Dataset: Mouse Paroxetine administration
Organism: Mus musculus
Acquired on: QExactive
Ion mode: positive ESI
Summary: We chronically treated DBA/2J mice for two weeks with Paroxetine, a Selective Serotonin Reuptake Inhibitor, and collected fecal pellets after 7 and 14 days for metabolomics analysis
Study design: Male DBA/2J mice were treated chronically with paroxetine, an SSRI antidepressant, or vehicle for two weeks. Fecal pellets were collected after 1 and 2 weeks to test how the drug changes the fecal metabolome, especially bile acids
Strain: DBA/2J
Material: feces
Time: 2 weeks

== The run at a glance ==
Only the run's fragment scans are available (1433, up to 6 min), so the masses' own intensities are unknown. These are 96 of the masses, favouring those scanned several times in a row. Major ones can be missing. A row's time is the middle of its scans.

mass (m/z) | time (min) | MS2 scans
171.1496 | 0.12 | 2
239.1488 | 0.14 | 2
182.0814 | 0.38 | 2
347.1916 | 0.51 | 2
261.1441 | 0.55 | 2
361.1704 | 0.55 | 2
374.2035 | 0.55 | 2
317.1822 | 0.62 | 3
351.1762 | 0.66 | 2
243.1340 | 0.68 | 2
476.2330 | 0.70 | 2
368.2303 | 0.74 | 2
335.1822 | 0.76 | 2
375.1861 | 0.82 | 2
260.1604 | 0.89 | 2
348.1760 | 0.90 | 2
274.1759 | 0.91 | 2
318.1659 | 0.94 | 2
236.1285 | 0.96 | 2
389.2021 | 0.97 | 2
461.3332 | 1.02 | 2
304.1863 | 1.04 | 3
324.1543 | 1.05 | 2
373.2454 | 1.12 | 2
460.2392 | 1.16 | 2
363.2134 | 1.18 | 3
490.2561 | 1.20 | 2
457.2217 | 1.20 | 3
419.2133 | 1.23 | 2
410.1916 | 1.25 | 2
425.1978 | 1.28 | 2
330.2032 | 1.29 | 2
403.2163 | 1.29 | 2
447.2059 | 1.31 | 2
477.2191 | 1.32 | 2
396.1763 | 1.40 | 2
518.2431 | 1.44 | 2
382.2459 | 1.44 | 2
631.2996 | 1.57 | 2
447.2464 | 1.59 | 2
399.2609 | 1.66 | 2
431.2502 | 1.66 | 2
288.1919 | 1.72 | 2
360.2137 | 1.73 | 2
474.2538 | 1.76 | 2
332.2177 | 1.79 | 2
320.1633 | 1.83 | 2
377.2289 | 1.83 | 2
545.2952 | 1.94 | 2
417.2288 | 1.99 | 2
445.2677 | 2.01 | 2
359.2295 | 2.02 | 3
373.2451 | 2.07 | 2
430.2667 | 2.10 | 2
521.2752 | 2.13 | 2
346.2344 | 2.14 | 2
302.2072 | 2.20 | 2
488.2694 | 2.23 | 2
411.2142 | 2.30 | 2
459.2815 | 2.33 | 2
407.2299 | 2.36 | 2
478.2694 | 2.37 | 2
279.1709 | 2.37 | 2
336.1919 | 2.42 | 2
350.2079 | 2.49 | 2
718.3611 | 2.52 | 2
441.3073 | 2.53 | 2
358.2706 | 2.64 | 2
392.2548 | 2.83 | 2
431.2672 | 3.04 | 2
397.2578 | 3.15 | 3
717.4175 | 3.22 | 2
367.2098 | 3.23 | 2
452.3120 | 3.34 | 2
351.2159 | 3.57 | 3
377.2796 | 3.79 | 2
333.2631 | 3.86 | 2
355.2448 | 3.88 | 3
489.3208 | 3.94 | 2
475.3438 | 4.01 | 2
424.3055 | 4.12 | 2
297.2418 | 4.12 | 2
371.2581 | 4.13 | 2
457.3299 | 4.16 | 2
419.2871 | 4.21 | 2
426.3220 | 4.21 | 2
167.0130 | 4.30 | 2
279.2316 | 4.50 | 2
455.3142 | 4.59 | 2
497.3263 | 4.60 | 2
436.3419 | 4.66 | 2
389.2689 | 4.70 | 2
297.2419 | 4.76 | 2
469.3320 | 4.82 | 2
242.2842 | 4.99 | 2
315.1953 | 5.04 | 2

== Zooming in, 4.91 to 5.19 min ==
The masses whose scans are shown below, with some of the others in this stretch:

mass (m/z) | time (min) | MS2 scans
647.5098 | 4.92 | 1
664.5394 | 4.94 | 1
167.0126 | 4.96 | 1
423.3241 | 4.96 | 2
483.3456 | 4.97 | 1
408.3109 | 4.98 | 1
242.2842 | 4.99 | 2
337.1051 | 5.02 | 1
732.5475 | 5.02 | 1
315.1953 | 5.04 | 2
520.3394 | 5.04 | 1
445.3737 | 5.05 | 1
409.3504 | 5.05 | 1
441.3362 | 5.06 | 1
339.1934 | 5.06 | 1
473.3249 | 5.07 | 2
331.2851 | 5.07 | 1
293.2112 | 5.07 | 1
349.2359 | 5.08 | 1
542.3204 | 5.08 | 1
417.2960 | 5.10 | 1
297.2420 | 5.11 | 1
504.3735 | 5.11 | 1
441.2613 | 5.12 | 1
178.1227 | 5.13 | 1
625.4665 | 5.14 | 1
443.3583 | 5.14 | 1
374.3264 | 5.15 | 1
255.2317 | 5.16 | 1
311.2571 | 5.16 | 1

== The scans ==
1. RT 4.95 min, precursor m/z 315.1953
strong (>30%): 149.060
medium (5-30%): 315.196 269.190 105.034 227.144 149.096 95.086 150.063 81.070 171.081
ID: Ion formula C20H27O3+; adduct and structure open.

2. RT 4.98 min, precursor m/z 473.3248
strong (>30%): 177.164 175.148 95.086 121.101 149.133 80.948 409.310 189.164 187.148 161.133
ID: Level 3: related to the [M+H]+ ion of a known compound, C=C(C)C1CCC2(C(=O)O)CCC3(C)C(CCC4C5(C)CCC(=O)C(C)(C)C5C(O)CC43C)C12, with +O -CH2 (+1.9793 Da). So [M+H]+ of C29H44O5. Treat the relationship as a lead only.

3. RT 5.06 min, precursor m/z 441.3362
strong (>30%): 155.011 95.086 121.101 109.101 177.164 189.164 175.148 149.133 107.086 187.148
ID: Ion formula C29H45O3+; adduct and structure open. This scan alone may not settle the call.
Chance of each structure for C29H44O3 [M+H]+: CC1C(=O)CCC2(C)C1CCC1(C)C2CCC2C3=CC(C)(C)CCC3(C(=O)O)CCC21C, p=5%; 1-Norbetulonic acid, C=C(C)C1CCC2(C(=O)O)CCC3(C)C(CCC4C5(C)CC(=O)C(C)(C)C5CCC43C)C12, p=4%; Akebonic Acid, C=C1CCC2(C(=O)O)CCC3(C)C(=CCC4C5(C)CCC(O)C(C)(C)C5CCC43C)C2C1, p=3%; none of these, p=88%

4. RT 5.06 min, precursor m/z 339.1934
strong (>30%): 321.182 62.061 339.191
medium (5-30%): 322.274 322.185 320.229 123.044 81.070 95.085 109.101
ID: Likely formula C20H28O3 ([M+Na]+, ion C20H28NaO3+).

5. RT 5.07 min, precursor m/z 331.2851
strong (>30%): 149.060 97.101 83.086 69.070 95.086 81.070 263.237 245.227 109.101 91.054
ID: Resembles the [M+CH3OH+H]+ spectrum of Nephromopsic acid (CCCCCCCCCCCCCC1OC(=O)C(C)C1C(=O)O, m/z 359.2792); the precursor differs by -CO. So [M+CH3OH+H]+ of C18H34O3. The formula is firmer than the structure.

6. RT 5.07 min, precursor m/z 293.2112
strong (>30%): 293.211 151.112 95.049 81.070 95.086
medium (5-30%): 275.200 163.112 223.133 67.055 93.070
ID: Ion formula C18H29O3+; adduct and structure open.

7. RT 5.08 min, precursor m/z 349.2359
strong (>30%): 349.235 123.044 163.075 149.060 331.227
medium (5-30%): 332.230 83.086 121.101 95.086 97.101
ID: Ion formula C21H33O4+; adduct and structure open.

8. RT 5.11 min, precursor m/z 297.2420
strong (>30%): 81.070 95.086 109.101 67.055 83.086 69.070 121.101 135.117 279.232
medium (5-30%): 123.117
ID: Mass differences fit H2O to 279.232. Tentatively the lipid FA 18:1;O2 (C18H34O4, [M+H-H2O]+).

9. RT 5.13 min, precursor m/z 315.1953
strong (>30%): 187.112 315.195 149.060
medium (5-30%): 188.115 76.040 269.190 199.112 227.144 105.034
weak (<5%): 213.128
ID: Tentatively CC(C)c1ccc2c(c1)C(=O)CC1C(C)(C(=O)O)CCCC21C (C20H26O3, [M+H]+). Likely class: Prenol lipids.
Chance of each structure for C20H26O3 [M+H]+: CC(C)c1ccc2c(c1)C(=O)CC1C(C)(C(=O)O)CCCC21C, p=67%; CC(C)c1ccc2c(c1)CC(=O)C1C(C)(C(=O)O)CCCC21C, p=5%; CC(C)c1ccc2c(c1)C(=O)CC1(C)C(C(=O)O)CCCC21C, p=4%; CC(C)c1ccc2c(c1)C(=O)CC1C(C)(OC=O)CCCC21C, p=3%; none of these, p=21%

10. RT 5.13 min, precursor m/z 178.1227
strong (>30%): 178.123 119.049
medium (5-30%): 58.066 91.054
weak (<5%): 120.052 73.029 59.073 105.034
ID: Ion formula C11H16NO+; adduct and structure open. Likely class: Benzene and substituted derivatives.
Chance of each structure for C11H16NO [M]+: (3-formylphenyl)methyl-trimethylazanium, C[N+](C)(C)Cc1cccc(C=O)c1, p=34%; (2-formylphenyl)methyl-trimethylazanium, C[N+](C)(C)Cc1ccccc1C=O, p=27%; trimethyl(phenacyl)azanium, C[N+](C)(C)CC(=O)c1ccccc1, p=16%; (4-formylphenyl)methyl-trimethylazanium, C[N+](C)(C)Cc1ccc(C=O)cc1, p=4%; none of these, p=19%

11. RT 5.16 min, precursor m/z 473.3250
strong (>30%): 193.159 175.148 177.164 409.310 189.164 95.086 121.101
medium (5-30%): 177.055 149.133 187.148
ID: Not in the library, but it fragments like a known compound (C=C(C)C1CCC2(C(=O)O)CCC3(C)C(CCC4C5(C)CCC(=O)C(C)(C)C5C(O)CC43C)C12) offset by +1.9793 = +O -CH2. That gives C29H44O5 ([M+H]+). The scaffold is a hypothesis.

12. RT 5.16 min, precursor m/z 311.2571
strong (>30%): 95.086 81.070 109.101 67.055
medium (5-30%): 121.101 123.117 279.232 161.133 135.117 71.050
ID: Fragment formulas: 95.086 C7H11+, 81.070 C6H9+. Ion formula C19H35O3+; adduct and structure open. Likely class: Fatty Acyls.

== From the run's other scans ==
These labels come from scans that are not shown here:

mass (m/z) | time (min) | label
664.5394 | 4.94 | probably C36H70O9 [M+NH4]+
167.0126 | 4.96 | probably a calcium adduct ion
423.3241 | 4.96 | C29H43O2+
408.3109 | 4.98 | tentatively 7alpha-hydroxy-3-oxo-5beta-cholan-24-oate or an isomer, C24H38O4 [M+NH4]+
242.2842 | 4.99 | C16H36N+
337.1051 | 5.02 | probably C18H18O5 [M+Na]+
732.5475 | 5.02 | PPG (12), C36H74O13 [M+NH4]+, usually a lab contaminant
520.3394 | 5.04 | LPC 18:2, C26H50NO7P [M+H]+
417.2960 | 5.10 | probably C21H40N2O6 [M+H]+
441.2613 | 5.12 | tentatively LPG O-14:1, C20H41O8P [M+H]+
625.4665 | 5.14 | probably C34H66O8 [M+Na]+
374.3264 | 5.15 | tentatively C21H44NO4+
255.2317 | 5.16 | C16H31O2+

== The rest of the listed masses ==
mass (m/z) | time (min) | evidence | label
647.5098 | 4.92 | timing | probably [M+H]+ of the molecule that gives 664.5394 (C36H70O9)
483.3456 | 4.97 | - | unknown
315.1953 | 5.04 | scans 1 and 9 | tentatively CC(C)c1ccc2c(c1)C(=O)CC1C(C)(C(=O)O)CCCC21C, C20H26O3 [M+H]+
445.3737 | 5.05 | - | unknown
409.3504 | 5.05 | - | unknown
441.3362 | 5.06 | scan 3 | probably C29H45O3+
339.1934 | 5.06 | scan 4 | probably C20H28O3 [M+Na]+
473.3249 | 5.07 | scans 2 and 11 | probably C29H44O5 [M+H]+
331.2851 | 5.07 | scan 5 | probably C18H34O3 [M+CH3OH+H]+
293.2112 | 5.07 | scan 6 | C18H29O3+
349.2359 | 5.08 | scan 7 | C21H33O4+
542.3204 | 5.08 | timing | probably [M+Na]+ of the molecule that gives 520.3394 (LPC 18:2)
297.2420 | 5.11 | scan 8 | tentatively FA 18:1;O2, C18H34O4 [M+H-H2O]+
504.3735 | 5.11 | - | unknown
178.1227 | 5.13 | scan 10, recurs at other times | C11H16NO+ (perhaps background, or a peak's tail)
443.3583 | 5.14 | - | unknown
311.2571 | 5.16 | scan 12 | C19H35O3+

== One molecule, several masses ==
- At 4.94 min, 2 masses probably come from one molecule, C36H70O9: 664.5394 [M+NH4]+ and 647.5098 [M+H]+.
- At 5.04 min, 2 masses probably come from one molecule, LPC 18:2 (C26H50NO7P): 520.3394 [M+H]+ and 542.3204 [M+Na]+.